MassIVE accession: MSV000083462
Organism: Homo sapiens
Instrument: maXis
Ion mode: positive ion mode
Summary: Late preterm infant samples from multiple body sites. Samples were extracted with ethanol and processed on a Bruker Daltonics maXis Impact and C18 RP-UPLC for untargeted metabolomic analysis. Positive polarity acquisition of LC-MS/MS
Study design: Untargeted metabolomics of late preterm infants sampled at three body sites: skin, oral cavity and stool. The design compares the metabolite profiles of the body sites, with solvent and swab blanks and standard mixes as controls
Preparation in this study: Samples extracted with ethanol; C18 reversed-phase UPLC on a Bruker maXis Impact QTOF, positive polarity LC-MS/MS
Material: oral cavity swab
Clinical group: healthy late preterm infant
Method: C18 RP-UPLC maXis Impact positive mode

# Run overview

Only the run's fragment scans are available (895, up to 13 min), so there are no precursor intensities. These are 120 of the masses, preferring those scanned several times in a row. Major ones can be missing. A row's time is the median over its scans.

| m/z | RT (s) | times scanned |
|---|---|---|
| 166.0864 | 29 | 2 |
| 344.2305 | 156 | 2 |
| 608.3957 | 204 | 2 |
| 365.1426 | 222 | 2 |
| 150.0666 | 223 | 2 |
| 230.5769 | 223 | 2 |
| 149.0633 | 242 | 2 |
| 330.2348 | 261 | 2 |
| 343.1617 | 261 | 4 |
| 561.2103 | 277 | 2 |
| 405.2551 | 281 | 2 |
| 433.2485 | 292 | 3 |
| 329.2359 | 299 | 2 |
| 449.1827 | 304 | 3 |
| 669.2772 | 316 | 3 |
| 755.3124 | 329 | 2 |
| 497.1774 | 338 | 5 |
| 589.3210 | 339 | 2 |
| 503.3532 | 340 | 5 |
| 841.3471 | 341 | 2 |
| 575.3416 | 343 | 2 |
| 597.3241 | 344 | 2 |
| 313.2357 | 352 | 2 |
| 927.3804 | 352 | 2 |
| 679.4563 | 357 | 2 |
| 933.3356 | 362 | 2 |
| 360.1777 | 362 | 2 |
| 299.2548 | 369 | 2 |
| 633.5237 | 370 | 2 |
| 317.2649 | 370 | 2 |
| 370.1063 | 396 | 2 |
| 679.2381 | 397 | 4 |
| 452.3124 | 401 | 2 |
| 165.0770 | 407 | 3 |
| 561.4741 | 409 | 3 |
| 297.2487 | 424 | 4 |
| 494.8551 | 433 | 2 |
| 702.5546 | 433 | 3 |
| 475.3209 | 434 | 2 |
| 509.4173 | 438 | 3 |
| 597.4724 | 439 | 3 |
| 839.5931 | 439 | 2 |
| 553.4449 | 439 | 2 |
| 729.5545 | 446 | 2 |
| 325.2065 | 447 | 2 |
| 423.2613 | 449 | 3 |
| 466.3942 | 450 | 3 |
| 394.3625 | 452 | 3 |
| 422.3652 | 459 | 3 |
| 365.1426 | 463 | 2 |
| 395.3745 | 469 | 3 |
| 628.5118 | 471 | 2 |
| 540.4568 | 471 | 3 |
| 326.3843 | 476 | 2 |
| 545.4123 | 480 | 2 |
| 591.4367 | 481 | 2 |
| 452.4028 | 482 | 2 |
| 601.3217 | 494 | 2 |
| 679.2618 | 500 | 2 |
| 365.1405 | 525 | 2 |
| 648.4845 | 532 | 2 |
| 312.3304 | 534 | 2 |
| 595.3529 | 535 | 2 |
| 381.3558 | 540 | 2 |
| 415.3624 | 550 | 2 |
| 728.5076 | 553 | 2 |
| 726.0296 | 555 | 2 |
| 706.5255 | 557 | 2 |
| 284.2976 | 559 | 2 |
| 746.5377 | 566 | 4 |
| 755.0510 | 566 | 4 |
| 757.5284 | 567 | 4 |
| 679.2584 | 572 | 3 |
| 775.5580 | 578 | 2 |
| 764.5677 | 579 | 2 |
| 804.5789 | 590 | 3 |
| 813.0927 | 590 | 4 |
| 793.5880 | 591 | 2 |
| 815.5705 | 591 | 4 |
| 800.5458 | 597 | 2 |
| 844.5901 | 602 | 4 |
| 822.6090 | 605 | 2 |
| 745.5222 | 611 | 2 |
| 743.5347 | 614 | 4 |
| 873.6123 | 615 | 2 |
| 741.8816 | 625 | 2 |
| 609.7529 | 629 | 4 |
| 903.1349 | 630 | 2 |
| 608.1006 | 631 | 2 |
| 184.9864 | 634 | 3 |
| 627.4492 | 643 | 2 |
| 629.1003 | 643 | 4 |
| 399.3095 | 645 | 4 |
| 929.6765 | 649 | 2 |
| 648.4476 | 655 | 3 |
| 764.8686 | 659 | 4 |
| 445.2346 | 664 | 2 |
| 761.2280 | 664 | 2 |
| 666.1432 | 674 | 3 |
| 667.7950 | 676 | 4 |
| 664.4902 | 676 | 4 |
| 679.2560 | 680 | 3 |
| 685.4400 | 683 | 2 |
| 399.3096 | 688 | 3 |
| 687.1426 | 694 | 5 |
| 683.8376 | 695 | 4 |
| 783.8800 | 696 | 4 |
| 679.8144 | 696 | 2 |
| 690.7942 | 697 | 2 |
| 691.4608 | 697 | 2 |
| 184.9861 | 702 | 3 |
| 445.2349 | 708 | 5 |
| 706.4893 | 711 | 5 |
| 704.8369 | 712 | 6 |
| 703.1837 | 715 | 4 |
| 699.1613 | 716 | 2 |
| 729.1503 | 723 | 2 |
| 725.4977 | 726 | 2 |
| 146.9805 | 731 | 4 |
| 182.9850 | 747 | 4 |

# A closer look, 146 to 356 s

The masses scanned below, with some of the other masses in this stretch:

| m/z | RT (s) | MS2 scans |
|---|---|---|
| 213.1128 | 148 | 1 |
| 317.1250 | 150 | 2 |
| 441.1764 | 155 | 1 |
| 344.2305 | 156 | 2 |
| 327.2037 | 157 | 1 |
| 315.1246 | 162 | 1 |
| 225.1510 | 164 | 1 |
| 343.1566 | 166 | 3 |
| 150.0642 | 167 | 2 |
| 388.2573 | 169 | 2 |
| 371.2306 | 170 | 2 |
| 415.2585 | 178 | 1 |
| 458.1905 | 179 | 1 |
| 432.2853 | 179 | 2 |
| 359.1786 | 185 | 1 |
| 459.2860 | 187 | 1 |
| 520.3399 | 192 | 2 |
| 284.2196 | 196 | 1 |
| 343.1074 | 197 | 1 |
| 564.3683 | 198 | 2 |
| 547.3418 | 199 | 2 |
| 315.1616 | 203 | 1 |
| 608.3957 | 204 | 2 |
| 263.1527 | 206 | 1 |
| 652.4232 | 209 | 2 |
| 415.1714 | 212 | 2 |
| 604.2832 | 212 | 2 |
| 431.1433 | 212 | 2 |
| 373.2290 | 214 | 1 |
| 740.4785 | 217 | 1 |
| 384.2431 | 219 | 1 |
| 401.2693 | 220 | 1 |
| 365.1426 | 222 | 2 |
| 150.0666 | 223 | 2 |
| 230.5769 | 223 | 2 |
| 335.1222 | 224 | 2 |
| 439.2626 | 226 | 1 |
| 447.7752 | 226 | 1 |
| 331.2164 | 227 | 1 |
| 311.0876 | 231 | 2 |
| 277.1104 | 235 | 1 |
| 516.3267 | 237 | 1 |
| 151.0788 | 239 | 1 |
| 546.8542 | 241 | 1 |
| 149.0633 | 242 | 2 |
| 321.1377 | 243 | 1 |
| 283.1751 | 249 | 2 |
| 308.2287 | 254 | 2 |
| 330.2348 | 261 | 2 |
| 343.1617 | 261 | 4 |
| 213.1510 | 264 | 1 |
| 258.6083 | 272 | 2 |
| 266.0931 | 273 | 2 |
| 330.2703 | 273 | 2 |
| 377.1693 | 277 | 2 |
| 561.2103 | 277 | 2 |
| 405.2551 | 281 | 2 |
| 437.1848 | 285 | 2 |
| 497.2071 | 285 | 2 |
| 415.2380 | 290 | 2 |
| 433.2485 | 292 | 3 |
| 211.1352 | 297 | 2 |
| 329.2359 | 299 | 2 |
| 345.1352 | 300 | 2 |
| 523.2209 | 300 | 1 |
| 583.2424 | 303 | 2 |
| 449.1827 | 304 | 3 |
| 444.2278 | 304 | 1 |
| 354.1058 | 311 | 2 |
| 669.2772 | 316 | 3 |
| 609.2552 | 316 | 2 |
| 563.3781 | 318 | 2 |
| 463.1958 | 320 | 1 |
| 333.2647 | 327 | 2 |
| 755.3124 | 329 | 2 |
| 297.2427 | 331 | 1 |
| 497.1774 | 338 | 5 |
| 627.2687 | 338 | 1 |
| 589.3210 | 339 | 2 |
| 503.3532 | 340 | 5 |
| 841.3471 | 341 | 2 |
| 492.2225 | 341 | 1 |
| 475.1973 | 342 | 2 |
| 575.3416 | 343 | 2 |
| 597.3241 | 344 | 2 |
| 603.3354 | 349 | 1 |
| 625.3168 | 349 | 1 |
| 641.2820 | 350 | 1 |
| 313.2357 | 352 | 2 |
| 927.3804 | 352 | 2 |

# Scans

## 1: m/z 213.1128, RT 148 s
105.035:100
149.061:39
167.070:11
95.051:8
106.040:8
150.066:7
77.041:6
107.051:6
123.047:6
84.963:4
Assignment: C11H17O4+; most likely C11H16O4 as [M+H]+. No structure assigned. This scan alone may not settle the call.
Peaks: 105.035: C7H5O+ | 107.051: C7H7O+ | 149.061: C9H9O2+ | 167.070: C9H11O3+ (loss of C2H6O)
Possible structures for C11H16O4 [M+H]+ (probability): 0.10 4-(3-hydroxypropyl)-2,6-dimethoxyphenol, COc1cc(CCCO)cc(OC)c1O | 0.03 2-[2-hydroxyethoxy(phenyl)methoxy]ethanol, OCCOC(OCCO)c1ccccc1 | 0.87 something else

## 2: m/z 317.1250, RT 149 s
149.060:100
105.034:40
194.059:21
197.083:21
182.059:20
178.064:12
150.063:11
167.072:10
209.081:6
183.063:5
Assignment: C14H21O8+; most likely C14H20O8 as [M+H]+. No structure assigned. This scan alone may not settle the call.
Peaks: 105.034: C7H5O+ | 149.060: C9H9O2+ | 167.072: C9H11O3+ | 197.083: C10H13O4+ | 209.081: C11H13O4+

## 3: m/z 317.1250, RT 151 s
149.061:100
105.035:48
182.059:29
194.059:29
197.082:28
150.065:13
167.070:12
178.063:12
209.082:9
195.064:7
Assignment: C14H21O8+; most likely C14H20O8 as [M+H]+. No structure assigned. This scan alone may not settle the call.
Peaks: 105.035: C7H5O+ | 149.061: C9H9O2+ | 167.070: C9H11O3+ | 197.082: C10H13O4+ | 209.082: C11H13O4+

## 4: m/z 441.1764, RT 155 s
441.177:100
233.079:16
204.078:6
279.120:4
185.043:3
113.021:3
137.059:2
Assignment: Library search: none. Candidate ion formulas, none certain: C19H30NaO10+, score 0.14. Losses from the precursor: C6H10O5 to 279.120.

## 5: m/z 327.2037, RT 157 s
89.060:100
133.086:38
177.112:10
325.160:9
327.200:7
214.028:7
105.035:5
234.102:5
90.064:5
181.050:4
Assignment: [M+H]+ of C14H30O8, probably heptaethylene glycol, OCCOCCOCCOCCOCCOCCOCCO. Class: Organooxygen compounds. This scan alone may not settle the call.
Peaks: 89.060: C4H9O2+ | 105.035: C7H5O+ | 133.086: C6H13O3+ | 177.112: C8H17O4+ | 327.200: precursor
Possible structures for C14H30O8 [M+H]+ (probability): 0.86 heptaethylene glycol, OCCOCCOCCOCCOCCOCCOCCO | 0.14 something else

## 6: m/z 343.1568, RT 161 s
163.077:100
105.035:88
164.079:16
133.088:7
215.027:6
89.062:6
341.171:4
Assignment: [M+H]+ of C20H22O5; best candidate, uncertain: Di(propylene glycol) dibenzoate, CC(COCC(C)OC(=O)c1ccccc1)OC(=O)c1ccccc1. Class: Benzene and substituted derivatives.
Peaks: 105.035: C7H5O+ | 163.077: C10H11O2+
Possible structures for C20H22O5 [M+H]+ (probability): 0.60 Di(propylene glycol) dibenzoate, CC(COCC(C)OC(=O)c1ccccc1)OC(=O)c1ccccc1 | 0.11 2-(2-benzoyloxypropoxy)propyl benzoate, CC(COC(=O)c1ccccc1)OCC(C)OC(=O)c1ccccc1 | 0.10 3-(3-benzoyloxypropoxy)propyl benzoate, O=C(OCCCOCCCOC(=O)c1ccccc1)c1ccccc1 | 0.09 2-(1-benzoyloxypropan-2-yloxy)propyl benzoate, CC(COC(=O)c1ccccc1)OC(C)COC(=O)c1ccccc1 | 0.10 something else

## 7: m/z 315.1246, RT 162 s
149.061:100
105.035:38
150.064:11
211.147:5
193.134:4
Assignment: [M+H]+ of C18H18O5; probably Diethylene glycol dibenzoate, O=C(OCCOCCOC(=O)c1ccccc1)c1ccccc1 or a near isomer.
Peaks: 105.035: C7H5O+ | 149.061: C9H9O2+
Possible structures for C18H18O5 [M+H]+ (probability): 0.48 Diethylene glycol dibenzoate, O=C(OCCOCCOC(=O)c1ccccc1)c1ccccc1 | 0.52 something else

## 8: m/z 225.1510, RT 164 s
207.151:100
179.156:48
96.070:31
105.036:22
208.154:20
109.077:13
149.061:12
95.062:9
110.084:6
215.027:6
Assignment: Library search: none. Formula: undetermined.

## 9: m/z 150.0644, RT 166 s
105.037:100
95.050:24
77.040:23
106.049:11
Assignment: Best ion formula, uncertain: C9H9O2+. The selected precursor is its M+1 isotope peak.

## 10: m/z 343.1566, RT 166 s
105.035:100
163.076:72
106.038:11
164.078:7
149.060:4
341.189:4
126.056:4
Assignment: [M+H]+ of C20H22O5; best candidate, uncertain: Di(propylene glycol) dibenzoate, CC(COCC(C)OC(=O)c1ccccc1)OC(=O)c1ccccc1. Class: Benzene and substituted derivatives.
Peaks: 105.035: C7H5O+ | 149.060: C9H9O2+ | 163.076: C10H11O2+
Possible structures for C20H22O5 [M+H]+ (probability): 0.60 Di(propylene glycol) dibenzoate, CC(COCC(C)OC(=O)c1ccccc1)OC(=O)c1ccccc1 | 0.11 2-(2-benzoyloxypropoxy)propyl benzoate, CC(COC(=O)c1ccccc1)OCC(C)OC(=O)c1ccccc1 | 0.10 3-(3-benzoyloxypropoxy)propyl benzoate, O=C(OCCCOCCCOC(=O)c1ccccc1)c1ccccc1 | 0.09 2-(1-benzoyloxypropan-2-yloxy)propyl benzoate, CC(COC(=O)c1ccccc1)OC(C)COC(=O)c1ccccc1 | 0.10 something else

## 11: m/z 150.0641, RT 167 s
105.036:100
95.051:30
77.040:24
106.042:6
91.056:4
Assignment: C7H8N3O+; most likely C7H7N3O as [M+H]+. No structure assigned. Much of the strong signal is not assigned to this ion.

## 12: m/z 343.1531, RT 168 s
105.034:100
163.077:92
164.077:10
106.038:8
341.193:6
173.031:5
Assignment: [M+H]+ of C20H22O5; best candidate, uncertain: Di(propylene glycol) dibenzoate, CC(COCC(C)OC(=O)c1ccccc1)OC(=O)c1ccccc1. Class: Benzene and substituted derivatives.
Peaks: 105.034: C7H5O+ | 163.077: C10H11O2+
Possible structures for C20H22O5 [M+H]+ (probability): 0.61 Di(propylene glycol) dibenzoate, CC(COCC(C)OC(=O)c1ccccc1)OC(=O)c1ccccc1 | 0.11 2-(2-benzoyloxypropoxy)propyl benzoate, CC(COC(=O)c1ccccc1)OCC(C)OC(=O)c1ccccc1 | 0.10 3-(3-benzoyloxypropoxy)propyl benzoate, O=C(OCCCOCCCOC(=O)c1ccccc1)c1ccccc1 | 0.09 2-(1-benzoyloxypropan-2-yloxy)propyl benzoate, CC(COC(=O)c1ccccc1)OC(C)COC(=O)c1ccccc1 | 0.09 something else

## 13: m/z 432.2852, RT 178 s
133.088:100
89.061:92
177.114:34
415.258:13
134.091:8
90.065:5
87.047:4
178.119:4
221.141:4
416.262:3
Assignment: [M+NH4]+ of C18H38O10, probably Nonaethylene glycol, OCCOCCOCCOCCOCCOCCOCCOCCOCCO. Class: Organooxygen compounds.
Peaks: 89.061: C4H9O2+ | 133.088: C6H13O3+ | 177.114: C8H17O4+ | 415.258: C18H39O10+ (loss of NH3)
Possible structures for C18H38O10 [M+NH4]+ (probability): 0.88 Nonaethylene glycol, OCCOCCOCCOCCOCCOCCOCCOCCOCCO | 0.12 something else

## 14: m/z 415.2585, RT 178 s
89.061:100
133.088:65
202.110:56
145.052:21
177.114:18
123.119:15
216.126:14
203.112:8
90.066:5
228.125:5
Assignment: Comes out with scan 13, and the two masses fit one molecule, C18H38O10, as [M+NH4]+ there and [M+H]+ here. [M+H]+ of C18H38O10, probably Nonaethylene glycol, OCCOCCOCCOCCOCCOCCOCCOCCOCCO. Class: Organooxygen compounds.
Peaks: 89.061: C4H9O2+ | 123.119: C9H15+ | 133.088: C6H13O3+ | 177.114: C8H17O4+
Possible structures for C18H38O10 [M+H]+ (probability): 0.79 Nonaethylene glycol, OCCOCCOCCOCCOCCOCCOCCOCCOCCO | 0.21 something else

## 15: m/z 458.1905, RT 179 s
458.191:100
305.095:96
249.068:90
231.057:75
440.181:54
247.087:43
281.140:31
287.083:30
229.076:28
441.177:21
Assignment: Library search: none. Candidate ion formulas, none certain: C27H28N3O2S+, score 0.27. Losses from the precursor: H2O to 440.181.

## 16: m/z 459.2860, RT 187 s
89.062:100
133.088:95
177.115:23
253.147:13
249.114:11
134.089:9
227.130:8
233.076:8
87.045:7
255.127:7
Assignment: [M+H]+ of C20H42O11, probably decaethylene glycol, OCCOCCOCCOCCOCCOCCOCCOCCOCCOCCO. Class: Organooxygen compounds.
Peaks: 87.045: C4H7O2+ | 89.062: C4H9O2+ | 133.088: C6H13O3+ | 227.130: C12H19O4+ | 249.114: C14H17O4+
Possible structures for C20H42O11 [M+H]+ (probability): 0.85 decaethylene glycol, OCCOCCOCCOCCOCCOCCOCCOCCOCCOCCO | 0.15 something else

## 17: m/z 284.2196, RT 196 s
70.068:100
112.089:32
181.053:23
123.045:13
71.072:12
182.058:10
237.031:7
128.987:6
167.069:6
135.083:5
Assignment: Best ion formula, uncertain: C16H30NO3+. Much of the strong signal is not assigned to this ion.

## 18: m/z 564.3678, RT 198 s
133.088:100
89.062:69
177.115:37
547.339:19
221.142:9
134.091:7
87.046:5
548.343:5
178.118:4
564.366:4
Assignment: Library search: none. Candidate ion formulas, none certain: C30H50N3O7+, score 0.12. Losses from the precursor: NH3 to 547.339. Small ions: 89.062 C4H9O2+, 87.046 C4H7O2+.

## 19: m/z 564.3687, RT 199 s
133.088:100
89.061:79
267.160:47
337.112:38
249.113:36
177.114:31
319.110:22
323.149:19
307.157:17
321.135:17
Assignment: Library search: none. Formula: undetermined. Small ions: 89.061 C4H9O2+.

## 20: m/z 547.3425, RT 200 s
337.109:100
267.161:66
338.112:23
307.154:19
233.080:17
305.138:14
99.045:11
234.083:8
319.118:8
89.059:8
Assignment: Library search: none. Candidate ion formulas, none certain: C27H51N2O7S+, score 0.12. Small ions: 89.059 C4H9O2+.

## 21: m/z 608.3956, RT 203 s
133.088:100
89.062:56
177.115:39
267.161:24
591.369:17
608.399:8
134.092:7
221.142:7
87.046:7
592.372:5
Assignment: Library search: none. Formula: undetermined. Losses from the precursor: NH3 to 591.369. Small ions: 87.046 C4H7O2+.

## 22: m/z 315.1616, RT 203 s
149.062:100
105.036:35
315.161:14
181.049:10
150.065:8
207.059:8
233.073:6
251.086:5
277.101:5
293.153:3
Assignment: Best ion formula, uncertain: C19H23O4+. This scan alone may not settle the call. Much of the strong signal is not assigned to this ion.

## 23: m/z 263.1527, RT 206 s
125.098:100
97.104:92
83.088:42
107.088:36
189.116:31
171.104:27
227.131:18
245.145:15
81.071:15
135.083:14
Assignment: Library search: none. Formula: undetermined. Losses from the precursor: 2 H2O to 227.131, C6H12O6 to 83.088. Small ions: 125.098 C8H13O+, 107.088 C8H11+, 81.071 C6H9+.

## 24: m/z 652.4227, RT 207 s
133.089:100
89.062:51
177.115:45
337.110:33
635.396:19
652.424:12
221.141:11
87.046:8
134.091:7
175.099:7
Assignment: Best ion formula, uncertain: C32H62NO12+. The call may need more than this one scan.
Peaks: 87.046: C4H7O2+ | 635.396: C32H59O12+ (loss of NH3) | 652.424: precursor

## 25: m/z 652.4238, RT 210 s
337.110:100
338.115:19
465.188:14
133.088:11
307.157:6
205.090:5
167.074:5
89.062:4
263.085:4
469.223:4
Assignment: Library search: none. Candidate ion formulas, none certain: C39H58NO7+, score 0.09.

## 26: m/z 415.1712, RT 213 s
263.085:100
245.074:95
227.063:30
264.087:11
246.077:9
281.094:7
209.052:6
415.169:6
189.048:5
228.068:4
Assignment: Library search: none. Candidate ion formulas, none certain: C22H27N2O4S+, score 0.13.

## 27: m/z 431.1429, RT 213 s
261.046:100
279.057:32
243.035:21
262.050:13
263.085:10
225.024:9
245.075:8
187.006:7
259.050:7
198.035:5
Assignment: Likely metal adduct ion.

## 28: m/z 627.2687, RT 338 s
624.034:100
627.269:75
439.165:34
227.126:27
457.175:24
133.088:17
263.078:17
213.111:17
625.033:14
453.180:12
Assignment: Best ion formula, uncertain: C36H39N2O8+. This ion alone may not settle the call.
Peaks: 263.078: C10H15O8+ | 439.165: C27H23N2O4+ | 453.180: C28H25N2O4+ | 457.175: C27H25N2O5+ | 627.269: precursor

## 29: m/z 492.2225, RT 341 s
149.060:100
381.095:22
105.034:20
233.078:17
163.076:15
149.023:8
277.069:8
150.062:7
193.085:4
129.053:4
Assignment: C25H34NO9+; most likely C25H30O9 as [M+NH4]+. No structure assigned. Class: Benzene and substituted derivatives. This ion alone may not settle the call.
Peaks: 105.034: C7H5O+ | 149.023: C8H5O3+ | 149.060: C9H9O2+ | 163.076: C10H11O2+ | 193.085: C11H13O3+ | 277.069: C14H13O6+

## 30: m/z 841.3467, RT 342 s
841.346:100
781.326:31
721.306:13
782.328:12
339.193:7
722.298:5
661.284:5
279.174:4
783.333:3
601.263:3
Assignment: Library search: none. Formula: undetermined. Losses from the precursor: C2H4O2 to 781.326, C6H12O6 to 661.284.

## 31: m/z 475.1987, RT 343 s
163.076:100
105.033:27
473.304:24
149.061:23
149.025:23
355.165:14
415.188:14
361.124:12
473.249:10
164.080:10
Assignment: Comes out with scan 29, and together they fit one molecule, C25H30O9, as [M+NH4]+ there and [M+H]+ here. That would make the ion C25H31O9+.
Peaks: 105.033: C7H5O+ | 149.025: C8H5O3+ | 149.061: C9H9O2+ | 163.076: C10H11O2+

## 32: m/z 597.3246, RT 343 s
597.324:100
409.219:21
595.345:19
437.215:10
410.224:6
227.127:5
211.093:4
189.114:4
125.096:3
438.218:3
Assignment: Best ion formula, uncertain: C29H50NaO11+.
Peaks: 189.114: C9H17O4+ | 211.093: C9H16NaO4+ | 437.215: C21H34NaO8+ | 597.324: precursor

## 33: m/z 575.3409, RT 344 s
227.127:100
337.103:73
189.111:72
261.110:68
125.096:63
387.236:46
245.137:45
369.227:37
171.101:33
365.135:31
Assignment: Best ion formula, uncertain: C29H51O11+.
Peaks: 125.096: C8H13O+ | 171.101: C9H15O3+ | 189.111: C9H17O4+ | 227.127: C12H19O4+ | 245.137: C12H21O5+ | 261.110: C15H17O4+ | 369.227: C20H33O6+ | 387.236: C20H35O7+

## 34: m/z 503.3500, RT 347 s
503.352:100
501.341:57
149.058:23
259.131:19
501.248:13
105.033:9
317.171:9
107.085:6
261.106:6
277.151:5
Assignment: Best ion formula, uncertain: C29H47N2O5+. This ion alone may not settle the call.

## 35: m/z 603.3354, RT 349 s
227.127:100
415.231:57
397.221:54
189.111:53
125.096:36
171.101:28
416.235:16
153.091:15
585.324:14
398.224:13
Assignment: Best ion formula, uncertain: C30H51O12+. This ion alone may not settle the call.
Peaks: 125.096: C8H13O+ | 153.091: C9H13O2+ | 171.101: C9H15O3+ | 189.111: C9H17O4+ | 227.127: C12H19O4+ | 397.221: C21H33O7+ | 415.231: C21H35O8+ | 585.324: C30H49O11+ (loss of H2O)

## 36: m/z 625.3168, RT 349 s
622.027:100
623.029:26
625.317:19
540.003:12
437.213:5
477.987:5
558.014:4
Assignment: Best ion formula, uncertain: C30H50NaO12+. This scan alone may not settle the call. Much of the strong signal is not assigned to this ion.

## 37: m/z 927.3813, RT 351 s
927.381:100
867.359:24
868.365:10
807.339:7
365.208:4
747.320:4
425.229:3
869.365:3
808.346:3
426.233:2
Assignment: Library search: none. Formula: undetermined. Losses from the precursor: C2H4O2 to 867.359, C6H12O6 to 747.320.

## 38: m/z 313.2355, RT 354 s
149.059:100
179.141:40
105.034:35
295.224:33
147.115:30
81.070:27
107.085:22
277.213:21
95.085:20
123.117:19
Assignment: The ion is C18H33O4+. This scan alone may not settle the call.
Peaks: 81.070: C6H9+ | 95.085: C7H11+ | 105.034: C7H5O+ | 107.085: C8H11+ | 123.117: C9H15+ | 147.115: C11H15+ | 149.059: C9H9O2+ | 179.141: C12H19O+

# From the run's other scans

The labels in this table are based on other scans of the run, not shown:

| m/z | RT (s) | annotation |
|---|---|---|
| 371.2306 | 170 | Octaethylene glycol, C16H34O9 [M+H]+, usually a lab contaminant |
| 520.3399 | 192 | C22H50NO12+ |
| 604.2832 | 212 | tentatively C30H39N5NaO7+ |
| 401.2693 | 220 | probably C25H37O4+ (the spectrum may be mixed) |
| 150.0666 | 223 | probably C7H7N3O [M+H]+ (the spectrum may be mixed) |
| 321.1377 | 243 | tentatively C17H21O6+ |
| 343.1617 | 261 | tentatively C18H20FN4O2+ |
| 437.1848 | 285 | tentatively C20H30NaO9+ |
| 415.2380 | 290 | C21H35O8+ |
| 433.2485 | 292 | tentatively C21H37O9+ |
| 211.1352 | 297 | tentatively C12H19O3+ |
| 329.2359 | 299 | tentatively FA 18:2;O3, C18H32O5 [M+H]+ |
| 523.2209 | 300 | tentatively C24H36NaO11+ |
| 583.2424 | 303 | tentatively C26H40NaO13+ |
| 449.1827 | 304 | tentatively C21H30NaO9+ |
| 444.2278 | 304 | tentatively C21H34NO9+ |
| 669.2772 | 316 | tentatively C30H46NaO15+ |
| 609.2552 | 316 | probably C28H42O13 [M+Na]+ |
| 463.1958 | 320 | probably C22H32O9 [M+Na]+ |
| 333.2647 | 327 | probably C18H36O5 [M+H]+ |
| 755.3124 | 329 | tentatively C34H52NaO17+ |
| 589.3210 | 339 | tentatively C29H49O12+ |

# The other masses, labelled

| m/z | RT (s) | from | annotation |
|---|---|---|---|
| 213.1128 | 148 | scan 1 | probably C11H16O4 [M+H]+ |
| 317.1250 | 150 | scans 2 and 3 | probably C14H20O8 [M+H]+ |
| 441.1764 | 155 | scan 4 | unlabelled |
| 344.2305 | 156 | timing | probably [M+NH4]+ of the molecule that gives 327.2037 (likely heptaethylene glycol), usually a lab contaminant |
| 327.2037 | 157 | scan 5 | likely heptaethylene glycol, C14H30O8 [M+H]+, usually a lab contaminant |
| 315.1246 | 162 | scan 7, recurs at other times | likely Diethylene glycol dibenzoate or an isomer, C18H18O5 [M+H]+, usually a lab contaminant (perhaps background, or a peak's tail) |
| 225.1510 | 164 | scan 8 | unlabelled |
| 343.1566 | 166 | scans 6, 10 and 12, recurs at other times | tentatively Di(propylene glycol) dibenzoate, C20H22O5 [M+H]+, usually a lab contaminant (perhaps background, or a peak's tail) |
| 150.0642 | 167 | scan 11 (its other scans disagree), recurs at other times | probably C7H7N3O [M+H]+ (the spectrum may be mixed) (perhaps background, or a peak's tail) |
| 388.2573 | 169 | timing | probably [M+NH4]+ of the molecule that gives 371.2306 (Octaethylene glycol), usually a lab contaminant |
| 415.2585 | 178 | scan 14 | likely Nonaethylene glycol, C18H38O10 [M+H]+, usually a lab contaminant |
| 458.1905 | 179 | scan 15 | unlabelled |
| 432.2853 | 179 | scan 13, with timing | probably [M+NH4]+ of the molecule that gives 415.2585 (likely Nonaethylene glycol), usually a lab contaminant |
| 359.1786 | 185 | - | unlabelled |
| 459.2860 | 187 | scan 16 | likely decaethylene glycol, C20H42O11 [M+H]+, usually a lab contaminant |
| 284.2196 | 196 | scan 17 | tentatively C16H30NO3+ (the spectrum may be mixed) |
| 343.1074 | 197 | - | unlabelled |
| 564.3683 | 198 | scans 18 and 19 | unlabelled |
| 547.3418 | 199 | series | probably an ethoxylated polymer, in a series 44.026 Da apart in neutral mass |
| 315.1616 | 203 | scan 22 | tentatively C19H23O4+ (the spectrum may be mixed) |
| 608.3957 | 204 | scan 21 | unlabelled |
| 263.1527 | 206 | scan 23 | unlabelled |
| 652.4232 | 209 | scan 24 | tentatively C32H62NO12+ |
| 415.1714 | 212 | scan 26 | unlabelled |
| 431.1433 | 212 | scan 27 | probably a metal adduct ion |
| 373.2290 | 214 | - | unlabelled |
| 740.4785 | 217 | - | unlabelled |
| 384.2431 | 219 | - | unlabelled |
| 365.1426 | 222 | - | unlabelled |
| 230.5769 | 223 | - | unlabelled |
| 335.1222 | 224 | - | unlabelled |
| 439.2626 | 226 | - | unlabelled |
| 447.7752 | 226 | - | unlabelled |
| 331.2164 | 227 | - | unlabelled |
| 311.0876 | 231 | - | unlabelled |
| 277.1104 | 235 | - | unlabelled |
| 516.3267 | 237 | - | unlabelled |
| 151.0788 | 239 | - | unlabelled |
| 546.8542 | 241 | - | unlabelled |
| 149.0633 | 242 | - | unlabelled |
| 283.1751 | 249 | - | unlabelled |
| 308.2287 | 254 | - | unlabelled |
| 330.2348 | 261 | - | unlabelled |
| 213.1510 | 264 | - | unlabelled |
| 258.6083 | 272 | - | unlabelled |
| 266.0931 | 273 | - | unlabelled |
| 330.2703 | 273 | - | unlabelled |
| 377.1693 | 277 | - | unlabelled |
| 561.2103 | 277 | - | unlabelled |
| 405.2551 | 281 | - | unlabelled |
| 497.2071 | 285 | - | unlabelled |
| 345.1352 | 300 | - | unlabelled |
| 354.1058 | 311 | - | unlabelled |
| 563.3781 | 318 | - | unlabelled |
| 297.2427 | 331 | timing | probably [M+H-2H2O]+ of the molecule that gives 333.2647 (C18H36O5) |
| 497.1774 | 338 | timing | probably [M+Na]+ of the molecule that gives 475.1973 (C25H30O9) |
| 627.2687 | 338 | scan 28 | tentatively C36H39N2O8+ |
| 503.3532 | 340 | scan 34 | tentatively C29H47N2O5+ |
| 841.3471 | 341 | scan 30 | unlabelled |
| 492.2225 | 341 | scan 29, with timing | probably [M+NH4]+ of the molecule that gives 475.1973 (C25H30O9) |
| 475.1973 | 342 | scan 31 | probably C25H30O9 [M+H]+ |
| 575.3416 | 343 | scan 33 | tentatively C29H51O11+ |
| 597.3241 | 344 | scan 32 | tentatively C29H50NaO11+ |
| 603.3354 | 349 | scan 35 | tentatively C30H51O12+ |
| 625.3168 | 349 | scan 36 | tentatively C30H50NaO12+ (the spectrum may be mixed) |
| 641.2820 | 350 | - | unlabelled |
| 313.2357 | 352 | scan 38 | probably C18H33O4+ |
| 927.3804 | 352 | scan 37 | unlabelled |

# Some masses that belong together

- At 157 s, 2 masses probably come from one molecule, likely heptaethylene glycol (C14H30O8), usually a lab contaminant: 327.2037 [M+H]+ and 344.2305 [M+NH4]+.
- At 170 s, 2 masses probably come from one molecule, Octaethylene glycol (C16H34O9), usually a lab contaminant: 371.2306 [M+H]+ and 388.2573 [M+NH4]+.
- At 178 s, 2 masses probably come from one molecule, likely Nonaethylene glycol (C18H38O10), usually a lab contaminant: 415.2585 [M+H]+ and 432.2853 [M+NH4]+.
- At 327 s, 2 masses probably come from one molecule, C18H36O5: 333.2647 [M+H]+ and 297.2427 [M+H-2H2O]+.
- At 342 s, 3 masses probably come from one molecule, C25H30O9: 475.1973 [M+H]+, 497.1774 [M+Na]+ and 492.2225 [M+NH4]+.